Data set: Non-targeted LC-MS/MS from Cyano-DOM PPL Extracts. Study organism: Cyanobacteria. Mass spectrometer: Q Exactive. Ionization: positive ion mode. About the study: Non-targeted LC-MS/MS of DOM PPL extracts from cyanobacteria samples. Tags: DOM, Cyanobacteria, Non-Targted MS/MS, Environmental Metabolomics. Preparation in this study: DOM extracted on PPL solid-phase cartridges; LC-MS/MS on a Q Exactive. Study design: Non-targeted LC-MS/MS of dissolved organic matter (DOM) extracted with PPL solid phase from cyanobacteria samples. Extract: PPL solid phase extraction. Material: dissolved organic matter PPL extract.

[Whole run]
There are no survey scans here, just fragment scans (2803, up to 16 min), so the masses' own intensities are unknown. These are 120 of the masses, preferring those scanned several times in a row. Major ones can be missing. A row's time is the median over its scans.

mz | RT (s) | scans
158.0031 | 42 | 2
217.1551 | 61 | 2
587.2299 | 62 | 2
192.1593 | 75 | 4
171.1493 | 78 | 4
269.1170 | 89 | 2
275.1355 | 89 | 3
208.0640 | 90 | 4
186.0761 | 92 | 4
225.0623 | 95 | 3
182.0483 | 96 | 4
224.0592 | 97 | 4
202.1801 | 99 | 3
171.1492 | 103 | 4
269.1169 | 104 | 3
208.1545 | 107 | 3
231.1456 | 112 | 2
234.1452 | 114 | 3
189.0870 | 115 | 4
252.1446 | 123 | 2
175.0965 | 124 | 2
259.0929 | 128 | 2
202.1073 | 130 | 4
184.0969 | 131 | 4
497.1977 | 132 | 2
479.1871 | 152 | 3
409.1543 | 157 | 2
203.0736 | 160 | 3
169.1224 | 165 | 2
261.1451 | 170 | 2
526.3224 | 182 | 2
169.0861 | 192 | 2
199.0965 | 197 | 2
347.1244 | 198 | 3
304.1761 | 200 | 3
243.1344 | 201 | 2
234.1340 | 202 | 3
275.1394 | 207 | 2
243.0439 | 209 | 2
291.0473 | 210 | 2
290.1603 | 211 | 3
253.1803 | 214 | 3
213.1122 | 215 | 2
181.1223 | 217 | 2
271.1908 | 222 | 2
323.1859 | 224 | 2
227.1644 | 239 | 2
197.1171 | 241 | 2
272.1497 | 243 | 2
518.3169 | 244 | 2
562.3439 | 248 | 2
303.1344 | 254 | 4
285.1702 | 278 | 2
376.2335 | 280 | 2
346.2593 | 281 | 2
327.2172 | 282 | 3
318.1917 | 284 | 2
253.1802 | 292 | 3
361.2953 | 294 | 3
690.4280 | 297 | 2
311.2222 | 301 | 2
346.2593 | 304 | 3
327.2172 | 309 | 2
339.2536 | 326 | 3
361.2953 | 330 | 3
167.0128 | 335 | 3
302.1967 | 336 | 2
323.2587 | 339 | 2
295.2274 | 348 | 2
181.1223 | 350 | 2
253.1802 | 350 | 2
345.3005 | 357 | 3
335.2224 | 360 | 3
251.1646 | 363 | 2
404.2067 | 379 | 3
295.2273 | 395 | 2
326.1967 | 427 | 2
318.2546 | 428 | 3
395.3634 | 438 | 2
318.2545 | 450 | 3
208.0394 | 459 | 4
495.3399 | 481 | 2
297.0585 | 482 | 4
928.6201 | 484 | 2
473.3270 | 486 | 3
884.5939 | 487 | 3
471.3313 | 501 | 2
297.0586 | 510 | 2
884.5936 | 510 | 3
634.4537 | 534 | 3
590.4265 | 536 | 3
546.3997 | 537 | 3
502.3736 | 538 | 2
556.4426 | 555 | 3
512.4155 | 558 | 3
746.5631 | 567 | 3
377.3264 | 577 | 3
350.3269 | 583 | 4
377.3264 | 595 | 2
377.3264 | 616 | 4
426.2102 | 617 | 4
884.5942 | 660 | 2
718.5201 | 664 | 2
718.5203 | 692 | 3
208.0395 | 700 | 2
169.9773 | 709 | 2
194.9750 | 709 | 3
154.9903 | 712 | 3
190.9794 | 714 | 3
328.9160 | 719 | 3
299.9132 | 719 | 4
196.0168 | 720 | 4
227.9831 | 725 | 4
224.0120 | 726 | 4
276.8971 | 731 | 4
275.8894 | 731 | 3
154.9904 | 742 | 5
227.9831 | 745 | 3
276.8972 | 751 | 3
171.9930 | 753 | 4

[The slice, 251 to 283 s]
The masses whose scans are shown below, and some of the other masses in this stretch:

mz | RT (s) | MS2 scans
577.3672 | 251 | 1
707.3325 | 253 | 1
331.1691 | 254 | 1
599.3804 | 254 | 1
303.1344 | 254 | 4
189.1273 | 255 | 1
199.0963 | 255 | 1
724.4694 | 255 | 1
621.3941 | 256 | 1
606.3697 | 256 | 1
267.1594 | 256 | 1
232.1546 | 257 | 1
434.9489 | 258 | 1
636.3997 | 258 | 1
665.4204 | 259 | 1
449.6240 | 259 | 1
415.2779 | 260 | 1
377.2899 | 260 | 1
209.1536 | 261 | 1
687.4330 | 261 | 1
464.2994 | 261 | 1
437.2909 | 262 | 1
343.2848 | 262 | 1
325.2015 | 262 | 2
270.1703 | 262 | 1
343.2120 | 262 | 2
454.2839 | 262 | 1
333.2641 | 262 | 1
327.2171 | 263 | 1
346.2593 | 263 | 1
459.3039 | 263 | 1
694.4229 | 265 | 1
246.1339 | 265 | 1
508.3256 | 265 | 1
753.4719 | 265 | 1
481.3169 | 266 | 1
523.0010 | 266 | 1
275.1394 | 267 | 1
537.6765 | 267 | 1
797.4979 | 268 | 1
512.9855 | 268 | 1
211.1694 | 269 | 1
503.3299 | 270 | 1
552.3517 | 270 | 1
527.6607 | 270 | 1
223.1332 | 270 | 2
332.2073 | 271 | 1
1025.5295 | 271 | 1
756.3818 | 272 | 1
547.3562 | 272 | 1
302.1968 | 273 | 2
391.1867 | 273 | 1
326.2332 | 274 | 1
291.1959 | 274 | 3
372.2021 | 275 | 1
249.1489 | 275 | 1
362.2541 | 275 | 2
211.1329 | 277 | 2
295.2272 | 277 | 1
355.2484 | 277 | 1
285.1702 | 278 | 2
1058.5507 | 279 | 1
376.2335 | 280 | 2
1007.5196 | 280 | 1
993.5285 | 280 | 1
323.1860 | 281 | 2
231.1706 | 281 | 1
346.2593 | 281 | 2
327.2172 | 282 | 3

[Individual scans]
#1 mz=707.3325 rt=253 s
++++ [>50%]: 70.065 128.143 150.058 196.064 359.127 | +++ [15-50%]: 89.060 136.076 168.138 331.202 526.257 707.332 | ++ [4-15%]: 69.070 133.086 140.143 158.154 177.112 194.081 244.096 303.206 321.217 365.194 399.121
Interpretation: Likely formula C34H50N4O10S ([M+H]+, ion C34H51N4O10S+).
Assigned peaks: m/z 69.070 C5H9+ | m/z 70.065 C4H8N+ | m/z 128.143 C8H18N+ | m/z 136.076 C8H10NO+ | m/z 140.143 C9H18N+ | m/z 150.058 C5H12NO2S+ | m/z 158.154 C9H20NO+ | m/z 168.138 C10H18NO+ | m/z 194.081 C10H12NO3+ | m/z 196.064 C6H14NO4S+ | m/z 303.206 C18H27N2O2+ | m/z 321.217 C18H29N2O3+ | m/z 331.202 C19H27N2O3+ | m/z 399.121 C17H23N2O7S+ | m/z 707.332 C34H51N4O10S+ precursor
Ranked candidates for C34H50N4O10S [M+H]+: 21% CCCCCCCC(N)C(O)C(=O)NC(Cc1ccc(O)cc1)C(=O)N(C)C(CCS(C)(=O)=O)C(=O)NC(Cc1ccc(O)cc1)C(=O)O (in silico) | 79% something else

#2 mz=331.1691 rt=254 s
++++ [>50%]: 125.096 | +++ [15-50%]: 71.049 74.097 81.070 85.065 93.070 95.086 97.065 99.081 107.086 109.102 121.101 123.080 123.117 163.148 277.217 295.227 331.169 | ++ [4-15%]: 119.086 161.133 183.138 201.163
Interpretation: Small ions: 163.148 C12H19+, 161.133 C12H17+, 125.096 C8H13O+, 123.117 C9H15+, 123.080 C8H11O+, 121.101 C9H13+, 119.086 C9H11+, 109.102 C8H13+, 107.086 C8H11+, 99.081 C6H11O+, 97.065 C6H9O+, 95.086 C7H11+, 93.070 C7H9+, 85.065 C5H9O+, 81.070 C6H9+, 74.097 C4H12N+, 71.049 C4H7O+.

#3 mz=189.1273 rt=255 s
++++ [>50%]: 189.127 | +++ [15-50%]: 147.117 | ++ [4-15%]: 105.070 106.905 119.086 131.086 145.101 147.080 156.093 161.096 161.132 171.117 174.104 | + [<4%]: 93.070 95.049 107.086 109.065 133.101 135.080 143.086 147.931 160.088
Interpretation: The ion is C13H17O+.
Assigned peaks: m/z 93.070 C7H9+ (C6H8O lost) | m/z 95.049 C6H7O+ (C7H10 lost) | m/z 105.070 C8H9+ (C5H8O lost) | m/z 107.086 C8H11+ (C5H6O lost) | m/z 109.065 C7H9O+ (C6H8 lost) | m/z 119.086 C9H11+ (C4H6O lost) | m/z 131.086 C10H11+ (C3H6O lost) | m/z 133.101 C10H13+ (C3H4O lost) | m/z 135.080 C9H11O+ (C4H6 lost) | m/z 143.086 C11H11+ (C2H6O lost) | m/z 145.101 C11H13+ (C2H4O lost) | m/z 147.080 C10H11O+ (C3H6 lost) | m/z 147.117 C11H15+ (C2H2O lost) | m/z 156.093 C12H12+• | m/z 161.096 C11H13O+ (C2H4 lost) | m/z 161.132 C12H17+ (CO lost) | m/z 171.117 C13H15+ (H2O lost) | m/z 174.104 C12H14O+• | m/z 189.127 C13H17O+ precursor

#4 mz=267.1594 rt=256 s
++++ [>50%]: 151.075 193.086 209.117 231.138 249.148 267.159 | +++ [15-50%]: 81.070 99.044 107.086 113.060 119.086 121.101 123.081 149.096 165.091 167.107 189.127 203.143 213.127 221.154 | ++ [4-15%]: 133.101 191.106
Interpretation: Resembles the [M+H]+ spectrum of parthenolide (C=C1C(=O)OC2C1CCC(C)=CCCC1(C)OC21, m/z 249.1485); the precursor differs by +H2O. That gives C15H23O4+. The scaffold is a hypothesis.
Assigned peaks: m/z 81.070 C6H9+ (C9H14O4 lost) | m/z 107.086 C8H11+ (C7H12O4 lost) | m/z 113.060 C6H9O2+ (C9H14O2 lost) | m/z 119.086 C9H11+ (C6H12O4 lost) | m/z 121.101 C9H13+ (C6H10O4 lost) | m/z 123.081 C8H11O+ (C7H12O3 lost) | m/z 133.101 C10H13+ (C5H10O4 lost) | m/z 149.096 C10H13O+ (C5H10O3 lost) | m/z 151.075 C9H11O2+ (C6H12O2 lost) | m/z 165.091 C10H13O2+ (C5H10O2 lost) | m/z 189.127 C13H17O+ (C2H6O3 lost) | m/z 191.106 C12H15O2+ (C3H8O2 lost) | m/z 193.086 C11H13O3+ (C4H10O lost) | m/z 203.143 C14H19O+ (CH2O2 + H2O lost) | m/z 209.117 C12H17O3+ (C3H6O lost) | m/z 213.127 C15H17O+ (3 H2O lost) | m/z 221.154 C14H21O2+ (CH2O2 lost) | m/z 231.138 C15H19O2+ (2 H2O lost) | m/z 249.148 C15H21O3+ (H2O lost) | m/z 267.159 C15H23O4+ precursor

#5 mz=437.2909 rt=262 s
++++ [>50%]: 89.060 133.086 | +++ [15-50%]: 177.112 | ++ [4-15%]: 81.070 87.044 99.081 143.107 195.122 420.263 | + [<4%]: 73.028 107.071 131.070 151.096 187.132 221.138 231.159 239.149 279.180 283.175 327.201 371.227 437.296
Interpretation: Candidate ion formulas, none certain: C25H41O6+, score 0.89. Assuming C25H41O6+: fragment formulas: 195.122 C8H19O5+, 143.107 C8H15O2+, 99.081 C6H11O+, 87.044 C4H7O2+, 81.070 C6H9+.

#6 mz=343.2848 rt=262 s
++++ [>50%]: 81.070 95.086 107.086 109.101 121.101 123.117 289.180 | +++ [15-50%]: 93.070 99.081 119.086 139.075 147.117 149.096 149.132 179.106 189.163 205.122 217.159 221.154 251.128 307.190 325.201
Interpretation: Likely formula C20H38O4 ([M+H]+, ion C20H39O4+).
Assigned peaks: m/z 81.070 C6H9+ | m/z 93.070 C7H9+ | m/z 95.086 C7H11+ | m/z 99.081 C6H11O+ | m/z 107.086 C8H11+ | m/z 109.101 C8H13+ | m/z 119.086 C9H11+ | m/z 121.101 C9H13+ | m/z 123.117 C9H15+ | m/z 139.075 C8H11O2+ | m/z 147.117 C11H15+ | m/z 149.096 C10H13O+ | m/z 149.132 C11H17+ | m/z 179.106 C11H15O2+

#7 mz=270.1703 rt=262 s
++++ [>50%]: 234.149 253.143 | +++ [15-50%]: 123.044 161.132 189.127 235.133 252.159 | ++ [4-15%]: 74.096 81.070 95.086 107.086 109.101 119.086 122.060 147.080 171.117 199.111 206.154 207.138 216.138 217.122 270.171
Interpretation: Likely formula C14H23NO4 ([M+H]+, ion C14H24NO4+).
Assigned peaks: m/z 74.096 C4H12N+ (C10H12O4 lost) | m/z 81.070 C6H9+ (C8H15NO4 lost) | m/z 95.086 C7H11+ (C7H13NO4 lost) | m/z 107.086 C8H11+ (C6H13NO4 lost) | m/z 109.101 C8H13+ (C6H11NO4 lost) | m/z 119.086 C9H11+ (C5H13NO4 lost) | m/z 122.060 C7H8NO+ (C7H16O3 lost) | m/z 123.044 C7H7O2+ (C7H17NO2 lost) | m/z 147.080 C10H11O+ | m/z 161.132 C12H17+ (C2H7NO4 lost) | m/z 171.117 C13H15+ | m/z 189.127 C13H17O+ | m/z 199.111 C14H15O+ | m/z 206.154 C13H20NO+ (CH2O2 + H2O lost) | m/z 207.138 C13H19O2+ (CH5NO2 lost) | m/z 216.138 C14H18NO+ (3 H2O lost) | m/z 217.122 C14H17O2+ (2 H2O + NH3 lost) | m/z 234.149 C14H20NO2+ (2 H2O lost) | m/z 235.133 C14H19O3+ (H2O + NH3 lost) | m/z 252.159 C14H22NO3+ (H2O lost) | m/z 253.143 C14H21O4+ (NH3 lost) | m/z 270.171 C14H24NO4+ precursor

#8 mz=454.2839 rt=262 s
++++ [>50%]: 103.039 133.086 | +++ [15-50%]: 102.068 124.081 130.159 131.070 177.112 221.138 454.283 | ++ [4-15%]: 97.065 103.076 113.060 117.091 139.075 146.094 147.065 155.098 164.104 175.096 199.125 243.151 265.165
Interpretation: Small ions: 131.070 C6H11O3+, 130.159 C8H20N+, 117.091 C6H13O2+, 113.060 C6H9O2+, 103.076 C5H11O2+, 103.039 C4H7O3+, 97.065 C6H9O+.

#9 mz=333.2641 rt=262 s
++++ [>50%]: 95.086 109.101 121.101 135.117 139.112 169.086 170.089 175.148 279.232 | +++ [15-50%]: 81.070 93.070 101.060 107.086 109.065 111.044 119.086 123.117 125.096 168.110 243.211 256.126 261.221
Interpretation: The ion is C18H37O5+.
Assigned peaks: m/z 81.070 C6H9+ | m/z 93.070 C7H9+ | m/z 95.086 C7H11+ | m/z 101.060 C5H9O2+ | m/z 107.086 C8H11+ | m/z 109.065 C7H9O+ | m/z 109.101 C8H13+ | m/z 111.044 C6H7O2+ | m/z 119.086 C9H11+ | m/z 121.101 C9H13+ | m/z 123.117 C9H15+ | m/z 125.096 C8H13O+ | m/z 135.117 C10H15+ | m/z 139.112 C9H15O+ | m/z 169.086 C9H13O3+ | m/z 175.148 C13H19+ | m/z 243.211 C18H27+ | m/z 261.221 C18H29O+ | m/z 279.232 C18H31O2+ (3 H2O lost)
Ranked candidates for C18H36O5 [M+H]+: 14% Isophloionolic acid, O=C(O)CCCCCCCC(O)C(O)CCCCCCCCO | 3% 8,12,15-trihydroxyoctadecanoic acid, CCCC(O)CCC(O)CCCC(O)CCCCCCC(=O)O | 83% something else

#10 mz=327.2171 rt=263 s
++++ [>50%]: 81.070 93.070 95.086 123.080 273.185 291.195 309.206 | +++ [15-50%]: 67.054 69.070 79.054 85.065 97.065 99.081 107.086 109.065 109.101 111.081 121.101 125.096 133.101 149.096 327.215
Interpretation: The ion is C18H31O5+.
Assigned peaks: m/z 67.054 C5H7+ | m/z 69.070 C5H9+ | m/z 79.054 C6H7+ | m/z 81.070 C6H9+ | m/z 85.065 C5H9O+ | m/z 93.070 C7H9+ | m/z 95.086 C7H11+ | m/z 97.065 C6H9O+ | m/z 99.081 C6H11O+ | m/z 107.086 C8H11+ | m/z 109.065 C7H9O+ | m/z 109.101 C8H13+ | m/z 111.081 C7H11O+ | m/z 121.101 C9H13+ | m/z 123.080 C8H11O+ | m/z 125.096 C8H13O+ | m/z 133.101 C10H13+ (C8H18O5 lost) | m/z 149.096 C10H13O+ (C8H18O4 lost) | m/z 273.185 C18H25O2+ (3 H2O lost) | m/z 291.195 C18H27O3+ (2 H2O lost) | m/z 309.206 C18H29O4+ (H2O lost) | m/z 327.215 C18H31O5+ precursor

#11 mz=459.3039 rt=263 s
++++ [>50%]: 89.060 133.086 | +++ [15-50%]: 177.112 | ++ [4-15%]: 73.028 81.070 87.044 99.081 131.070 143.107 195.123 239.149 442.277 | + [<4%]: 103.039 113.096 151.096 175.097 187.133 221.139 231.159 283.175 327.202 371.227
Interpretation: Small ions: 143.107 C8H15O2+, 133.086 C6H13O3+, 99.081 C6H11O+, 89.060 C4H9O2+, 87.044 C4H7O2+. Often a marker: 133.086 (polyethylene glycol unit), 89.060 (polyethylene glycol unit); isomers are possible.

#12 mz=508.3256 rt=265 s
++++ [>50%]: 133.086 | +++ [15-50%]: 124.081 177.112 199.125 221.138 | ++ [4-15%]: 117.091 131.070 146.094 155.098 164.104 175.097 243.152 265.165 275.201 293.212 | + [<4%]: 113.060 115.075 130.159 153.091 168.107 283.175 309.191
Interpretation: Small ions: 133.086 C6H13O3+, 131.070 C6H11O3+, 117.091 C6H13O2+. Often a marker: 133.086 (polyethylene glycol unit); isomers are possible.

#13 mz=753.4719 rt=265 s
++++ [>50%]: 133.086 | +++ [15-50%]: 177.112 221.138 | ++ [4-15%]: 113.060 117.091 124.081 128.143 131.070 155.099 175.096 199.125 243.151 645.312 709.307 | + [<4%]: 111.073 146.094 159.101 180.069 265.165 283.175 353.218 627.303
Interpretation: Small ions: 128.143 C8H18N+, 117.091 C6H13O2+, 113.060 C6H9O2+.

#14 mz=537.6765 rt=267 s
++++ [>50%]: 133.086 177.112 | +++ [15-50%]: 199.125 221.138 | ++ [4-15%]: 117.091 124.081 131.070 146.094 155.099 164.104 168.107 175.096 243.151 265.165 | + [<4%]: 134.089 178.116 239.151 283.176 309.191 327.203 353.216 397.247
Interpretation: Small ions: 133.086 C6H13O3+, 117.091 C6H13O2+. Often a marker: 133.086 (polyethylene glycol unit); isomers are possible.

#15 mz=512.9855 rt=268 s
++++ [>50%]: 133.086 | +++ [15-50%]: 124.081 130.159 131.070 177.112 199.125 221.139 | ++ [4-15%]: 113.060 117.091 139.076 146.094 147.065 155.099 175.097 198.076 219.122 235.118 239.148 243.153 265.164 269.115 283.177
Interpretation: Small ions: 133.086 C6H13O3+, 131.070 C6H11O3+, 130.159 C8H20N+, 117.091 C6H13O2+, 113.060 C6H9O2+. Often a marker: 133.086 (polyethylene glycol unit); isomers are possible.

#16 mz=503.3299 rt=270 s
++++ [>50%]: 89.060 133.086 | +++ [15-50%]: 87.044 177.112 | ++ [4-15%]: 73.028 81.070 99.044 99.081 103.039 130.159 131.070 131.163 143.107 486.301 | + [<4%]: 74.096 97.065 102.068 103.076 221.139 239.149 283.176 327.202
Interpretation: Small ions: 133.086 C6H13O3+, 130.159 C8H20N+, 103.039 C4H7O3+, 99.081 C6H11O+, 89.060 C4H9O2+, 87.044 C4H7O2+, 73.028 C3H5O2+. Often a marker: 133.086 (polyethylene glycol unit), 89.060 (polyethylene glycol unit); isomers are possible.

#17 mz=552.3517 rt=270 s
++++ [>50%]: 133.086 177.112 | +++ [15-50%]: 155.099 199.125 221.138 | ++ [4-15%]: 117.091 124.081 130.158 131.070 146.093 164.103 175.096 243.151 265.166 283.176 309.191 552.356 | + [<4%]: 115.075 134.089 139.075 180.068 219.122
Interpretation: Small ions: 131.070 C6H11O3+, 130.158 C8H20N+.

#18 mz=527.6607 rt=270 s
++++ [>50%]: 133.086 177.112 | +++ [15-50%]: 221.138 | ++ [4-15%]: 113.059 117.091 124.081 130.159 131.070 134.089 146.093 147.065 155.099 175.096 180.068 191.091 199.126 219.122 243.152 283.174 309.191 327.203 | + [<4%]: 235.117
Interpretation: Small ions: 133.086 C6H13O3+, 130.159 C8H20N+. Often a marker: 133.086 (polyethylene glycol unit); isomers are possible.

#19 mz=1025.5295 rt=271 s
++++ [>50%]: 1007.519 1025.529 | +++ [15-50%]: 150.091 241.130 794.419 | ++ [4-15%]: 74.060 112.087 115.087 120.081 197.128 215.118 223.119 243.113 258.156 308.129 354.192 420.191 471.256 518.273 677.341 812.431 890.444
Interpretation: Mass differences fit H2O to 1007.519. Small ions: 150.091 C9H12NO+, 120.081 C8H10N+, 115.087 C5H11N2O+, 74.060 C3H8NO+.

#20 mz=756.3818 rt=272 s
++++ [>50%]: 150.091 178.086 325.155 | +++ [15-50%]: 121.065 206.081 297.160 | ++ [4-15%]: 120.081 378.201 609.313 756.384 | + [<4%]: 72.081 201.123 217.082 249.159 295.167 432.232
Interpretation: Small ions: 150.091 C9H12NO+, 121.065 C8H9O+, 120.081 C8H10N+.

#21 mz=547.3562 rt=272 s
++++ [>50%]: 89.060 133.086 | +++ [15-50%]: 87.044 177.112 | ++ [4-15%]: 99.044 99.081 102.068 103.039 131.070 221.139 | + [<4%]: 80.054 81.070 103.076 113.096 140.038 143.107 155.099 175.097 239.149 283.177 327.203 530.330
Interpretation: Small ions: 133.086 C6H13O3+, 131.070 C6H11O3+, 103.039 C4H7O3+, 99.081 C6H11O+, 89.060 C4H9O2+, 87.044 C4H7O2+. Often a marker: 133.086 (polyethylene glycol unit), 89.060 (polyethylene glycol unit); isomers are possible.

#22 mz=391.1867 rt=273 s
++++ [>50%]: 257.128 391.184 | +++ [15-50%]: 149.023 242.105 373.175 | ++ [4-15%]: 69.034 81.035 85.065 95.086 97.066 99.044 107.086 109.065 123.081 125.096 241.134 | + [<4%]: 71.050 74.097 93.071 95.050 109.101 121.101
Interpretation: Candidate ion formulas, none certain: C20H27N2O6+, score 0.85. Top candidate: [M+H]+ of C20H26N2O6. Assuming C20H27N2O6+: fragment formulas: 373.175 C20H25N2O5+, 257.128 C15H17N2O2+, 241.134 C15H17N2O+, 149.023 C8H5O3+, 125.096 C8H13O+, 123.081 C8H11O+, 109.065 C7H9O+, 107.086 C8H11+, 99.044 C5H7O2+, 95.086 C7H11+, 85.065 C5H9O+, 69.034 C4H5O+. Mass differences fit H2O to 373.175.

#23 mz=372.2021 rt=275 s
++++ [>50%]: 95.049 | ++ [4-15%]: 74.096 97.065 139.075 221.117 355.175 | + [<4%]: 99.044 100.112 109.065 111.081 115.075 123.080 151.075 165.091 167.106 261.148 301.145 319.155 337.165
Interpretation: The ion is C18H30NO7+.
Assigned peaks: m/z 95.049 C6H7O+ | m/z 97.065 C6H9O+ | m/z 139.075 C8H11O2+ | m/z 221.117 C13H17O3+ (C5H13NO4 lost) | m/z 355.175 C18H27O7+ (NH3 lost)

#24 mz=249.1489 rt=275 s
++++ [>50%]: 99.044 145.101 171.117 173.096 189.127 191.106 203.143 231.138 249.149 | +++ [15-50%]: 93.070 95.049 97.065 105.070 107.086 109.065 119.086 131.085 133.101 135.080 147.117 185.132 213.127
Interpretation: The ion is C15H21O3+. A better scan would help confirm this.
Assigned peaks: m/z 93.070 C7H9+ (C8H12O3 lost) | m/z 95.049 C6H7O+ (C9H14O2 lost) | m/z 97.065 C6H9O+ (C9H12O2 lost) | m/z 99.044 C5H7O2+ (C10H14O lost) | m/z 105.070 C8H9+ (C7H12O3 lost) | m/z 107.086 C8H11+ (C7H10O3 lost) | m/z 109.065 C7H9O+ (C8H12O2 lost) | m/z 119.086 C9H11+ (C6H10O3 lost) | m/z 131.085 C10H11+ (C5H10O3 lost) | m/z 133.101 C10H13+ (C5H8O3 lost) | m/z 135.080 C9H11O+ (C6H10O2 lost) | m/z 145.101 C11H13+ (C4H8O3 lost) | m/z 147.117 C11H15+ (C4H6O3 lost) | m/z 171.117 C13H15+ (C2H6O3 lost) | m/z 173.096 C12H13O+ (C3H8O2 lost) | m/z 185.132 C14H17+ (CH2O2 + H2O lost) | m/z 189.127 C13H17O+ (C2H4O2 lost) | m/z 191.106 C12H15O2+ (C3H6O lost) | m/z 203.143 C14H19O+ (CH2O2 lost) | m/z 213.127 C15H17O+ (2 H2O lost) | m/z 231.138 C15H19O2+ (H2O lost) | m/z 249.149 C15H21O3+ precursor

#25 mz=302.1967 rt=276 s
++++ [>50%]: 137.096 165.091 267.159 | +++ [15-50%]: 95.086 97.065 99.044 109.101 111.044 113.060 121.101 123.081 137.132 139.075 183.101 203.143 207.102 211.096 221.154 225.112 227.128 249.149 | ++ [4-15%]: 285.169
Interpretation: The ion is C15H28NO5+.
Assigned peaks: m/z 95.086 C7H11+ | m/z 97.065 C6H9O+ | m/z 99.044 C5H7O2+ | m/z 109.101 C8H13+ (C7H15NO5 lost) | m/z 111.044 C6H7O2+ (C9H21NO3 lost) | m/z 113.060 C6H9O2+ (C9H19NO3 lost) | m/z 121.101 C9H13+ (C6H15NO5 lost) | m/z 123.081 C8H11O+ (C7H17NO4 lost) | m/z 137.096 C9H13O+ (C6H15NO4 lost) | m/z 137.132 C10H17+ (C5H11NO5 lost) | m/z 139.075 C8H11O2+ (C7H17NO3 lost) | m/z 165.091 C10H13O2+ | m/z 183.101 C10H15O3+ (C5H13NO2 lost) | m/z 203.143 C14H19O+ | m/z 207.102 C12H15O3+ | m/z 221.154 C14H21O2+ | m/z 225.112 C12H17O4+ | m/z 227.128 C12H19O4+ (C3H9NO lost) | m/z 249.149 C15H21O3+ (2 H2O + NH3 lost) | m/z 267.159 C15H23O4+ (H2O + NH3 lost) | m/z 285.169 C15H25O5+ (NH3 lost)

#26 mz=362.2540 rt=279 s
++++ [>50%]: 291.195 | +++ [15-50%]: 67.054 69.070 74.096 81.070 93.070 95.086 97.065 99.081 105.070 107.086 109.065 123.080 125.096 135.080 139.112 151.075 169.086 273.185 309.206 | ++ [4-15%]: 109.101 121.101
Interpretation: Tentatively delta14-9-PhytoF, CCC(O)C=CC(O)C1CC(O)C(CCCCCCCC(=O)O)O1 or a related isomer (C18H32O6, [M+NH4]+).
Assigned peaks: m/z 67.054 C5H7+ | m/z 69.070 C5H9+ | m/z 81.070 C6H9+ | m/z 93.070 C7H9+ | m/z 95.086 C7H11+ | m/z 97.065 C6H9O+ | m/z 99.081 C6H11O+ | m/z 105.070 C8H9+ | m/z 107.086 C8H11+ | m/z 109.065 C7H9O+ | m/z 109.101 C8H13+ | m/z 121.101 C9H13+ | m/z 123.080 C8H11O+ | m/z 125.096 C8H13O+ | m/z 135.080 C9H11O+ | m/z 139.112 C9H15O+ | m/z 151.075 C9H11O2+ | m/z 169.086 C9H13O3+ | m/z 273.185 C18H25O2+ | m/z 291.195 C18H27O3+ | m/z 309.206 C18H29O4+ (2 H2O + NH3 lost)
Ranked candidates for C18H32O6 [M+NH4]+: 13% delta14-9-PhytoF, CCC(O)C=CC(O)C1CC(O)C(CCCCCCCC(=O)O)O1 | 8% delta14-10-PhytoF, CCC(O)C=CC1OC(C(O)CCCCCCCC(=O)O)CC1O | 5% FA 18:2+4O, CCC(O)C1CC(O)C(C=CC(O)CCCCCCCC(=O)O)O1 | 4% CCCCCC1OC(C(O)C=CC(O)CCCCC(=O)O)CC1O (in silico) | 3% delta10-13-PhytoF, CCC1OC(C(O)C=CC(O)CCCCCCCC(=O)O)CC1O | 67% something else

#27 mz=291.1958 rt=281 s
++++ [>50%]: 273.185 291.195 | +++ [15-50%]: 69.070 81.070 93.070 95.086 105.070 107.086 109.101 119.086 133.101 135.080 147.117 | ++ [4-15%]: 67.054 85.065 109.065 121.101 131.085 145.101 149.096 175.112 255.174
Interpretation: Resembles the [M+H-H2O]+ spectrum of FA 18:4;O (m/z 275.2006); the precursor differs by +O. That gives C18H27O3+. Most simply an extra oxygen (hydroxylated or oxidized form), position undetermined. Treat the relationship as a lead only.
Assigned peaks: m/z 67.054 C5H7+ | m/z 69.070 C5H9+ | m/z 81.070 C6H9+ | m/z 85.065 C5H9O+ | m/z 93.070 C7H9+ (C11H18O3 lost) | m/z 95.086 C7H11+ (C11H16O3 lost) | m/z 105.070 C8H9+ (C10H18O3 lost) | m/z 107.086 C8H11+ (C10H16O3 lost) | m/z 109.065 C7H9O+ (C11H18O2 lost) | m/z 109.101 C8H13+ (C10H14O3 lost) | m/z 119.086 C9H11+ (C9H16O3 lost) | m/z 121.101 C9H13+ (C9H14O3 lost) | m/z 131.085 C10H11+ (C8H16O3 lost) | m/z 133.101 C10H13+ (C8H14O3 lost) | m/z 135.080 C9H11O+ (C9H16O2 lost) | m/z 145.101 C11H13+ (C7H14O3 lost) | m/z 147.117 C11H15+ (C7H12O3 lost) | m/z 149.096 C10H13O+ (C8H14O2 lost) | m/z 175.112 C12H15O+ (C6H12O2 lost) | m/z 273.185 C18H25O2+ (H2O lost) | m/z 291.195 C18H27O3+ precursor

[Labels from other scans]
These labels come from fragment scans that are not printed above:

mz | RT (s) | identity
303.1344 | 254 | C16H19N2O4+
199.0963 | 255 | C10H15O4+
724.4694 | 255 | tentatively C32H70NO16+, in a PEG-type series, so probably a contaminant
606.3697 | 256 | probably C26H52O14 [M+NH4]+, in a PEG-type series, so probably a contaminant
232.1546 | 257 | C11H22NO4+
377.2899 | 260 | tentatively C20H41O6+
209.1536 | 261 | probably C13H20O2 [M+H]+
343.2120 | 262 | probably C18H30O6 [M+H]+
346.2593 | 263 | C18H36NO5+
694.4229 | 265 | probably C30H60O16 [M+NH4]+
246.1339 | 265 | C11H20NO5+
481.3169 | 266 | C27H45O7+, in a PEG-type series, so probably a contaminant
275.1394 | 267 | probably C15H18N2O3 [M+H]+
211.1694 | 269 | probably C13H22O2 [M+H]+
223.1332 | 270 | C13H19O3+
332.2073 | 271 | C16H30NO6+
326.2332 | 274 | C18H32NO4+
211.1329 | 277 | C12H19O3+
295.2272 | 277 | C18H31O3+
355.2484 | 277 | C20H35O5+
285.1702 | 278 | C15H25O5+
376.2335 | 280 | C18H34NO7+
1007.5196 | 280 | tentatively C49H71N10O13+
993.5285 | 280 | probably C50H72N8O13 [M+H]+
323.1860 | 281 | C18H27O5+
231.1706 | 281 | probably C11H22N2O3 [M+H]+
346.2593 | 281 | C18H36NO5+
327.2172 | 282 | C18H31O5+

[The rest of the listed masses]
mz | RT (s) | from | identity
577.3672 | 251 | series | likely an ethoxylated polymer, one of a series 44.026 Da apart in neutral mass
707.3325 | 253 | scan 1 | probably C34H50N4O10S [M+H]+
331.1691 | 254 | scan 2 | unknown
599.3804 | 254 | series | likely an ethoxylated polymer, one of a series 44.026 Da apart in neutral mass
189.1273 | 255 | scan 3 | C13H17O+
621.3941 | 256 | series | likely an ethoxylated polymer, one of a series 44.026 Da apart in neutral mass
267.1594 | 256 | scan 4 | C15H23O4+
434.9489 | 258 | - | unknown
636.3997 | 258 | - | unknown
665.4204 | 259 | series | likely an ethoxylated polymer, one of a series 44.026 Da apart in neutral mass
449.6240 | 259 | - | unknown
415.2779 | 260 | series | likely an ethoxylated polymer, one of a series 44.026 Da apart in neutral mass
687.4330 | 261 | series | likely an ethoxylated polymer, one of a series 44.026 Da apart in neutral mass
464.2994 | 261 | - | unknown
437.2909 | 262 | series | likely an ethoxylated polymer, one of a series 44.026 Da apart in neutral mass
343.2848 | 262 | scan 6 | probably C20H38O4 [M+H]+
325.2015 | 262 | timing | probably [M+H-H2O]+ of the molecule that gives 343.2120 (C18H30O6)
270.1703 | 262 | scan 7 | probably C14H23NO4 [M+H]+
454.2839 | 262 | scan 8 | unknown
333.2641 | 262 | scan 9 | C18H37O5+
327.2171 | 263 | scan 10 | C18H31O5+
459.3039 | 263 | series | likely an ethoxylated polymer, one of a series 44.026 Da apart in neutral mass
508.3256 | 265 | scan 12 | unknown
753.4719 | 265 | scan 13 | unknown
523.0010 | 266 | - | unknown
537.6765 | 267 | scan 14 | unknown
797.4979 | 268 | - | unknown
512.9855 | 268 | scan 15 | unknown
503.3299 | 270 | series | likely an ethoxylated polymer, one of a series 44.026 Da apart in neutral mass
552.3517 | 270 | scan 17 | unknown
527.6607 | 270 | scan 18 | unknown
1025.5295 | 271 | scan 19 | unknown
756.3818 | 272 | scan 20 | unknown
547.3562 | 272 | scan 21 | unknown
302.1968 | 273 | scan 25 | C15H28NO5+
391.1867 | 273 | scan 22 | unknown
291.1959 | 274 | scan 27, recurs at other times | C18H27O3+ (perhaps background, or a peak's tail)
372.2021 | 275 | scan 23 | C18H30NO7+
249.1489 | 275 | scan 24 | probably C15H21O3+
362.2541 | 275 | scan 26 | tentatively delta14-9-PhytoF or an isomer, C18H32O6 [M+NH4]+
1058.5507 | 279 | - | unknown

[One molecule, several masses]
- At 262 s, 2 masses probably come from one molecule, C18H30O6: 343.2120 [M+H]+ and 325.2015 [M+H-H2O]+.